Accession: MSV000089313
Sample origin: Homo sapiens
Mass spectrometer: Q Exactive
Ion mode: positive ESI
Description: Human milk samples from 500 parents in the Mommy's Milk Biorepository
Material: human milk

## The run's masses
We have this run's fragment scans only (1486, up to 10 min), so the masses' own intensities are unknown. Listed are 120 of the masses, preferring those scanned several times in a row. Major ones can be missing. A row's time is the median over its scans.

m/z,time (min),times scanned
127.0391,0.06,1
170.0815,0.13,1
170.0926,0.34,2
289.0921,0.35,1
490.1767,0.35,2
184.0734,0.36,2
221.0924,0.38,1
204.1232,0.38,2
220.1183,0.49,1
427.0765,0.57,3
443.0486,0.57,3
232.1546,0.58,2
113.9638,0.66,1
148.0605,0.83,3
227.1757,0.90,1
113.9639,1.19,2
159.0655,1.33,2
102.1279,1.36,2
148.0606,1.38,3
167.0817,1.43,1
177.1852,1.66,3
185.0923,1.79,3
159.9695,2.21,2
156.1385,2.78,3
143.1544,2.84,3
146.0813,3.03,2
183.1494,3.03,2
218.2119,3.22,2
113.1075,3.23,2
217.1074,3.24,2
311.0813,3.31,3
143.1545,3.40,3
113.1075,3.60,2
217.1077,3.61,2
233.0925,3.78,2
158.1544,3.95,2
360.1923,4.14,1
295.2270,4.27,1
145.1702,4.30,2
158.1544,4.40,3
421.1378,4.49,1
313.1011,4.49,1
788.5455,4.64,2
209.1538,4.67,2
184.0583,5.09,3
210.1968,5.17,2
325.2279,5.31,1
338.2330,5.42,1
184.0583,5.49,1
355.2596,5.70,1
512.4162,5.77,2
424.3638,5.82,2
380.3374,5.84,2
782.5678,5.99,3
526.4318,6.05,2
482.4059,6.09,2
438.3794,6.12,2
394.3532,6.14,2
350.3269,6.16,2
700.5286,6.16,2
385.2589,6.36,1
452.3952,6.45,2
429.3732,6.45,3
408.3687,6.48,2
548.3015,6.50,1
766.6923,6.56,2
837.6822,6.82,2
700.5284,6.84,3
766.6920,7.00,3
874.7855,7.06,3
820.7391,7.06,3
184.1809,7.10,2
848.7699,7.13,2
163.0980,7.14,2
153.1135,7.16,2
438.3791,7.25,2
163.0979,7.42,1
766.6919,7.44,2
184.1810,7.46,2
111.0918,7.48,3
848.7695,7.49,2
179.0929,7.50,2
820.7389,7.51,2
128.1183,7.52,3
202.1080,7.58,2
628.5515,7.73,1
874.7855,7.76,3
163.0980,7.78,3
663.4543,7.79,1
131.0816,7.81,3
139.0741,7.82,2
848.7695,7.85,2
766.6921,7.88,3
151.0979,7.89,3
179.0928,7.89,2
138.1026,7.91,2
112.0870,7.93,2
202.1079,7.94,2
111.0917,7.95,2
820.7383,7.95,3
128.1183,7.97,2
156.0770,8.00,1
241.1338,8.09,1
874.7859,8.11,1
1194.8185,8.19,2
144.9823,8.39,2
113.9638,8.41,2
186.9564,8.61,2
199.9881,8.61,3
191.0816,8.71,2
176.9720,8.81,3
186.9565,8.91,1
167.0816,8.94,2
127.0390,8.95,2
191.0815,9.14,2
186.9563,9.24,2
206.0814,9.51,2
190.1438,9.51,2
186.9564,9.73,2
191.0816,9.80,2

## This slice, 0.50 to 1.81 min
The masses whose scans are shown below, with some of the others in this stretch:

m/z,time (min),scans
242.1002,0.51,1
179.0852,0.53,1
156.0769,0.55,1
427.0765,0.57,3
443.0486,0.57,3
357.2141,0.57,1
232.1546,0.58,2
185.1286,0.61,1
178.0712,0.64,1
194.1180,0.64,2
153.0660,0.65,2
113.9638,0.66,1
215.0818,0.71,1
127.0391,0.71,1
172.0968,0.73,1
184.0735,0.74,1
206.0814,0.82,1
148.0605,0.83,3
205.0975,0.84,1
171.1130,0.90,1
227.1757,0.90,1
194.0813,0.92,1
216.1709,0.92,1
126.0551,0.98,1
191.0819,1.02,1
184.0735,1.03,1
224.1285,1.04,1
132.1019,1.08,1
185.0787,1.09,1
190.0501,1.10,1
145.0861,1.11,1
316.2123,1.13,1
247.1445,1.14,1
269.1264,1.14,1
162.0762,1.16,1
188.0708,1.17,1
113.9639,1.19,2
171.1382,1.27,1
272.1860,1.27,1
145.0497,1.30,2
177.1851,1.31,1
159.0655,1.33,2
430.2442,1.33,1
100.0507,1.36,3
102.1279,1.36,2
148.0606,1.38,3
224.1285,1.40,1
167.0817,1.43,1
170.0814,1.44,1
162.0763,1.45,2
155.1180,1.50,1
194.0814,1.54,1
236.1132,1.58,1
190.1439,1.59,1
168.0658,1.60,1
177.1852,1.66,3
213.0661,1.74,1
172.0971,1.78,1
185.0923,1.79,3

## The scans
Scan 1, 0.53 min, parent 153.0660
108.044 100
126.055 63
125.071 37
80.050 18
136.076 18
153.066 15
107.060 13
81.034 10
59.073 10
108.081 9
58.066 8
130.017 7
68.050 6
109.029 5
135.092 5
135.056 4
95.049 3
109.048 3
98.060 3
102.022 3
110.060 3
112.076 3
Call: Likely formula C7H8N2O2 ([M+H]+, ion C7H9N2O2+).

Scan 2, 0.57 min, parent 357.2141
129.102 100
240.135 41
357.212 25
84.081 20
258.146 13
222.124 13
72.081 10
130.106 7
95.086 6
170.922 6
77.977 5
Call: The ion is C16H29N4O5+.
Structure candidates, most likely first: Glu-Lys-Val, CC(C)C(NC(=O)C(CCCCN)NC(=O)C(N)CCC(=O)O)C(=O)O as [M+H-H2O]+ 17%; CC(C)C(NC(=O)C(CCCCN)NC(=O)C1CCC(=O)N1)C(=O)O as [M+H]+ (in silico) 11%; something else 72%

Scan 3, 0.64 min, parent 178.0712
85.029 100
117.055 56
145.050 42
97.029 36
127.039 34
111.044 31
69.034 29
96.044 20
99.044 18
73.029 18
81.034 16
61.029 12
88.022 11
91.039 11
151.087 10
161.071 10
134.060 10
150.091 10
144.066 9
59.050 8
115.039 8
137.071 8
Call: The ion is C6H12NO5+.
Structure candidates for C6H13NO6 [M+H-H2O]+, most likely first: 2-aminooxy-6-(hydroxymethyl)oxane-3,4,5-triol, NOC1OC(CO)C(O)C(O)C1O 27%; 4-aminooxy-6-(hydroxymethyl)oxane-2,3,5-triol, NOC1C(O)C(O)OC(CO)C1O 5%; 6-(aminooxymethyl)oxane-2,3,4,5-tetrol, NOCC1OC(O)C(O)C(O)C1O 4%; something else 64%

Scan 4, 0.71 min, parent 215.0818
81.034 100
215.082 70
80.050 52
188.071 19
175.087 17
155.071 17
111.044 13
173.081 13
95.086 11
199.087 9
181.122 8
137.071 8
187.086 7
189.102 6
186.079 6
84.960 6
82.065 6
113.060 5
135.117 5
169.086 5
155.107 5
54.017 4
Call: The ion is C12H11N2O2+.

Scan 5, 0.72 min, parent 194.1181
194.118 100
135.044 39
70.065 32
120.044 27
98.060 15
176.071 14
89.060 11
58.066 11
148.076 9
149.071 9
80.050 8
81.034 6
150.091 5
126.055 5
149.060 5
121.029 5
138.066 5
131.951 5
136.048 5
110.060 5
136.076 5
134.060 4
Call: The ion is C11H16NO2+.
Structure candidates for C11H15NO2 [M+H]+, most likely first: Butyl 4-aminobenzoate, CCCCOC(=O)c1ccc(N)cc1 27%; Butyl anthranilate, CCCCOC(=O)c1ccccc1N 6%; Isobutyl anthranilate, CC(C)COC(=O)c1ccccc1N 5%; something else 62%

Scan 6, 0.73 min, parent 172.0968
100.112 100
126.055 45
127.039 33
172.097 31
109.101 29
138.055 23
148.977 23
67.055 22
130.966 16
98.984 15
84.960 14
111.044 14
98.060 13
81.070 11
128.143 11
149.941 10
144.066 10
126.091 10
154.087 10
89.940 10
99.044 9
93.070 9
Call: The ion is C8H14NO3+.

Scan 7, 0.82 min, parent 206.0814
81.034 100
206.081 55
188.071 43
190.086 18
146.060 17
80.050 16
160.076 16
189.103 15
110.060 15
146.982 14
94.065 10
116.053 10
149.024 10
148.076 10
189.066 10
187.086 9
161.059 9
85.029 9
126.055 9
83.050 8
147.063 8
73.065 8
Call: The ion is C11H12NO3+.

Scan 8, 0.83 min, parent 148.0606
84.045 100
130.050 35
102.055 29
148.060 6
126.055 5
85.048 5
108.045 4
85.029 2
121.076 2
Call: Putatively glutamic acid (C5H9NO4, [M+H]+): NC(CCC(=O)O)C(=O)O A positional isomer or stereoisomer could give the same spectrum. Compound class: Organic acids and derivatives > Carboxylic acids and derivatives.

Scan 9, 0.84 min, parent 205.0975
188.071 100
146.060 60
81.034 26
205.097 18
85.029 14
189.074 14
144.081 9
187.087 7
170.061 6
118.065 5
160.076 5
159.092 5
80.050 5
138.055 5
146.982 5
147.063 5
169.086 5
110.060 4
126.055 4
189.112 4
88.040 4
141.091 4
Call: Formula C11H12N2O2, ion [M+H]+. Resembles Tryptophan (NC(Cc1c[nH]c2ccccc12)C(=O)O) but not peak for peak; possibly an isomer. The spectrum does not separate it from O=C(O)CNCc1c[nH]c2ccccc12. Compound class: Organoheterocyclic compounds / Indoles and derivatives.

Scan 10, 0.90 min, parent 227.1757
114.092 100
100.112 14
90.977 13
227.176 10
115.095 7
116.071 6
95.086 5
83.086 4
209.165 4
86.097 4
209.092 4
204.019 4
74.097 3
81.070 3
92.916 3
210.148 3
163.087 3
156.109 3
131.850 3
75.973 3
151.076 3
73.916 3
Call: The ion is C12H23N2O2+.

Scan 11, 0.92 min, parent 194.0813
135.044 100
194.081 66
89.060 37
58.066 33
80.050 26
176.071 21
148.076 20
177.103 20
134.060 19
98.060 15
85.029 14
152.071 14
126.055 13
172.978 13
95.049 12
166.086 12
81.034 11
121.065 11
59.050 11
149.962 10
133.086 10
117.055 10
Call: Likely formula C10H11NO3 ([M+H]+, ion C10H12NO3+).
Structure candidates for C10H11NO3 [M+H]+, most likely first: N-acetyl-alpha-phenylglycine, CC(=O)NC(C(=O)O)c1ccccc1 5%; N-acetyldopamine quinone methide, CC(=O)NCC=C1C=CC(=O)C(O)=C1 4%; N-[(E)-2-(2,5-dihydroxyphenyl)ethenyl]-N-methylformamide, CN(C=O)C=Cc1cc(O)ccc1O 4%; something else 87%

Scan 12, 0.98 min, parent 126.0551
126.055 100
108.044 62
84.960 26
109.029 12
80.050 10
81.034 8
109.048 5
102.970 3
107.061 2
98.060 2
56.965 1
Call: Likely formula C6H7NO2 ([M+H]+, ion C6H8NO2+). Class: Phenols.
Structure candidates for C6H7NO2 [M+H]+, most likely first: 4-aminobenzene-1,3-diol, Nc1ccc(O)cc1O 11%; 4-Aminocatechol, Nc1ccc(O)c(O)c1 11%; 3-aminobenzene-1,2-diol, Nc1cccc(O)c1O 7%; 2-aminobenzene-1,3-diol, Nc1c(O)cccc1O 5%; aminohydroquinone, Nc1cc(O)ccc1O 4%; something else 62%

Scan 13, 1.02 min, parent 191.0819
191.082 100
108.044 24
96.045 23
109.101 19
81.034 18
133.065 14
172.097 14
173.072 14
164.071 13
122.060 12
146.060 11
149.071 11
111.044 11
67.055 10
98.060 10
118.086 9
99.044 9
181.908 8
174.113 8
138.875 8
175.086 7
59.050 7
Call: The ion is C10H11N2O2+.

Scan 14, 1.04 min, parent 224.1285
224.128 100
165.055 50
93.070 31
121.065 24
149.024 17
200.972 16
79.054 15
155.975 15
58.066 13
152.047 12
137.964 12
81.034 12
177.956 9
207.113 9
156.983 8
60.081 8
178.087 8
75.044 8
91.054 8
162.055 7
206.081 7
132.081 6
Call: The ion is C12H18NO3+.

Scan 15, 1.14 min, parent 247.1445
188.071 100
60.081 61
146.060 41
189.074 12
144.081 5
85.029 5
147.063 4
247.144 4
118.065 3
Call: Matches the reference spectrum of Hypaphorine. Formula C14H18N2O2, ion [M+H]+, structure C[N+](C)(C)C(Cc1c[nH]c2ccccc12)C(=O)[O-]. Isomers are not excluded. Belongs to Organic acids and derivatives > Carboxylic acids and derivatives.

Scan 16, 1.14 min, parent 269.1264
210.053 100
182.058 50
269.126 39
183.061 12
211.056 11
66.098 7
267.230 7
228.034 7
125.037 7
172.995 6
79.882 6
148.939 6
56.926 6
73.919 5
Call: Appears at about the same time as scan 15, and together they fit one molecule, C14H18N2O2, as [M+H]+ there and [M+Na]+ here. That would make the ion C14H18N2NaO2+.

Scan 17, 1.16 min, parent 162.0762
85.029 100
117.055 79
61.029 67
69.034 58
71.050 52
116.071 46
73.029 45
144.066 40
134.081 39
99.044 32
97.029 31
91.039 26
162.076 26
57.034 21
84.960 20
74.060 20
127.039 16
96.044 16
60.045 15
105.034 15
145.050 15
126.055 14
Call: Formula only (level 4): ion C6H12NO4+; adduct uncertain.

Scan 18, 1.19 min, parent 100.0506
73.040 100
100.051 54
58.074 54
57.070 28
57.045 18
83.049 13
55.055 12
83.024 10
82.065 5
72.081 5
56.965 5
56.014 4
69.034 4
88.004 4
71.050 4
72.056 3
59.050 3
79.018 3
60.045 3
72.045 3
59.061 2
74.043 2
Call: Likely formula C3H5N3O ([M+H]+, ion C3H6N3O+).
Structure candidates for C3H5N3O [M+H]+, most likely first: cyanomethylurea, N#CCNC(N)=O 15%; 5-amino-1H-imidazol-4-ol, Nc1[nH]cnc1O 10%; 4-amino-1,3-dihydroimidazol-2-one, Nc1c[nH]c(=O)[nH]1 5%; 2-amino-2-cyanoacetamide, N#CC(N)C(N)=O 4%; N=C1OC(=N)C1N (in silico) 4%; something else 62%

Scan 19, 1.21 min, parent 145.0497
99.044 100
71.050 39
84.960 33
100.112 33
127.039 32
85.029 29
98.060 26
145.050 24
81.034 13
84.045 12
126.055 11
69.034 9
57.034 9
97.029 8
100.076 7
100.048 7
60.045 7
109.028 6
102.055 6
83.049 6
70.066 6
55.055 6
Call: The ion is C6H9O4+.

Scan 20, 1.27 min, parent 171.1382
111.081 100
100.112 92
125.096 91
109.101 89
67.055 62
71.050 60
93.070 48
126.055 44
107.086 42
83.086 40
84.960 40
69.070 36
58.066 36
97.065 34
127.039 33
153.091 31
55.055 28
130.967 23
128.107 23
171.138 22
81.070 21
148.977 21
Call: Likely formula C10H18O2 ([M+H]+, ion C10H19O2+).

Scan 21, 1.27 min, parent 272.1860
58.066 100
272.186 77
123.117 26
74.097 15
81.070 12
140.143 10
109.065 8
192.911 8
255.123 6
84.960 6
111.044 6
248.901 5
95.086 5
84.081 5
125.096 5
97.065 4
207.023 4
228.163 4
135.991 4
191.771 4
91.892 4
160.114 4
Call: Likely formula C14H25NO4 ([M+H]+, ion C14H26NO4+).
Structure candidates for C14H25NO4 [M+H]+, most likely first: CC1(C)CC(OC(=O)CCCC(=O)O)CC(C)(C)N1 44%; COC(=O)CCC(=O)OC1CC(C)(C)NC(C)(C)C1 12%; CC(CC(=O)OC1CC(C)(C)NC(C)(C)C1)C(=O)O 10%; something else 34%

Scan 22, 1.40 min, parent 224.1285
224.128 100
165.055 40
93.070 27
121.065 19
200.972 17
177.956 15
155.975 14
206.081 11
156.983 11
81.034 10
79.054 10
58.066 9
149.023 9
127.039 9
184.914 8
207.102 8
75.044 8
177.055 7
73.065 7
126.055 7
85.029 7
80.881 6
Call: The ion is C12H18NO3+.

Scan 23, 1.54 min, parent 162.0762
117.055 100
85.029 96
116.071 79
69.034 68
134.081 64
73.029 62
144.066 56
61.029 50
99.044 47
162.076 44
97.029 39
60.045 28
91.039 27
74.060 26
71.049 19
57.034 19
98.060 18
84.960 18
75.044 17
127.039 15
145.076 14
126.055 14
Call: The ion is C6H12NO4+.

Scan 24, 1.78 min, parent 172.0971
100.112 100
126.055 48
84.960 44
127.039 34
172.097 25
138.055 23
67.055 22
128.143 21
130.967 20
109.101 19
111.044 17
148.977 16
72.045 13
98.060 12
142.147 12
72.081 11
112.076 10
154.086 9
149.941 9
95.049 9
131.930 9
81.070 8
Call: The ion is C8H14NO3+.

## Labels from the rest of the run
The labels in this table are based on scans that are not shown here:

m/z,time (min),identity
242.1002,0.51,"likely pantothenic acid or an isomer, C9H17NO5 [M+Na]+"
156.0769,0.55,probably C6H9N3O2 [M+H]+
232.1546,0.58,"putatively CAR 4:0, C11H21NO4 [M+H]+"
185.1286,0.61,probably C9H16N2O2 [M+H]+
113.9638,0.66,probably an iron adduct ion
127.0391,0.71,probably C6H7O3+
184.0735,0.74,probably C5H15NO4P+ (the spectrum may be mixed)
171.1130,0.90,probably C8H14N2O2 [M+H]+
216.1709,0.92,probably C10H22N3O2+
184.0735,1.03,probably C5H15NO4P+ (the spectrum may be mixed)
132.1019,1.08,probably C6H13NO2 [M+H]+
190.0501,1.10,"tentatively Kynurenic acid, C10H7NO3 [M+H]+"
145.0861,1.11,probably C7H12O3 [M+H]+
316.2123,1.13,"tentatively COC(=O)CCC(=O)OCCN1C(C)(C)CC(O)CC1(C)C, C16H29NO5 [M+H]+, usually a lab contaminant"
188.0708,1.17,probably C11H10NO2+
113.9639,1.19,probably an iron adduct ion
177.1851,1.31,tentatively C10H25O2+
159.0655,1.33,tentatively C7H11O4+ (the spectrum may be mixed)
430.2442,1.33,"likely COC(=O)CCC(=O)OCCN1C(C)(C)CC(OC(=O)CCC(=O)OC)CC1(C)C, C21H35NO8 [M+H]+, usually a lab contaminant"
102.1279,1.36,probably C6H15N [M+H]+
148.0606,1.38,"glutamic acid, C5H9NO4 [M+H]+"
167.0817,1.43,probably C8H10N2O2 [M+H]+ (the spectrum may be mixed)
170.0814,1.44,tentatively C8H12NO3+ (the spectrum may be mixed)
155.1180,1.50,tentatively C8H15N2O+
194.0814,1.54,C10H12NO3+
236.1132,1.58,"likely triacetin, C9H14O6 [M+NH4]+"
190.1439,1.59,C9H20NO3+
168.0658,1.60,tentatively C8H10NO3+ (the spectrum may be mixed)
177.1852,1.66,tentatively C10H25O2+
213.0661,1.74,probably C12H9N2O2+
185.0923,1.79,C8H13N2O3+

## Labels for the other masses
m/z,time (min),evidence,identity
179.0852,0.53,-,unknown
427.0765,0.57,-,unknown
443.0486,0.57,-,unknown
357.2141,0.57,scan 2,C16H29N4O5+
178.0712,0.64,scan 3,C6H12NO5+
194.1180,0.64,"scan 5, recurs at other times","C11H16NO2+ (perhaps background, or a peak's tail)"
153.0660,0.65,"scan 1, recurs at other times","probably C7H8N2O2 [M+H]+ (perhaps background, or a peak's tail)"
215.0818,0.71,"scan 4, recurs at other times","C12H11N2O2+ (perhaps background, or a peak's tail)"
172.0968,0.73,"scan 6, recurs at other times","C8H14NO3+ (perhaps background, or a peak's tail)"
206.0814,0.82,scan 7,C11H12NO3+
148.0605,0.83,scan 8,"putatively glutamic acid, C5H9NO4 [M+H]+"
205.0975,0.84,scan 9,"tentatively Tryptophan or an isomer, C11H12N2O2 [M+H]+"
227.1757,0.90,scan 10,C12H23N2O2+
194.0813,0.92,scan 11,probably C10H11NO3 [M+H]+
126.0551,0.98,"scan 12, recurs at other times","probably C6H7NO2 [M+H]+ (perhaps background, or a peak's tail)"
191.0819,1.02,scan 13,C10H11N2O2+
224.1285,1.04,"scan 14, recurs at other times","C12H18NO3+ (perhaps background, or a peak's tail)"
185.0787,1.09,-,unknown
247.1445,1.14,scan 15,"putatively Hypaphorine, C14H18N2O2 [M+H]+"
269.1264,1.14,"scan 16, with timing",probably [M+Na]+ of the molecule that gives 247.1445 (putatively Hypaphorine)
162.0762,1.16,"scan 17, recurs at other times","C6H12NO4+ (perhaps background, or a peak's tail)"
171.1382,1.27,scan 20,probably C10H18O2 [M+H]+
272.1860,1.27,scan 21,probably C14H25NO4 [M+H]+
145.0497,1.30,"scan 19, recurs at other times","C6H9O4+ (perhaps background, or a peak's tail)"
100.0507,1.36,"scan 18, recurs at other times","probably C3H5N3O [M+H]+ (perhaps background, or a peak's tail)"
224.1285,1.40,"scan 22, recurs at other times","C12H18NO3+ (perhaps background, or a peak's tail)"
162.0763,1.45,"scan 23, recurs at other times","C6H12NO4+ (perhaps background, or a peak's tail)"
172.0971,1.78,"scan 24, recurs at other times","C8H14NO3+ (perhaps background, or a peak's tail)"

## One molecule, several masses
- At 1.14 min, 2 masses probably come from one molecule, putatively Hypaphorine (C14H18N2O2): 247.1445 [M+H]+ and 269.1264 [M+Na]+.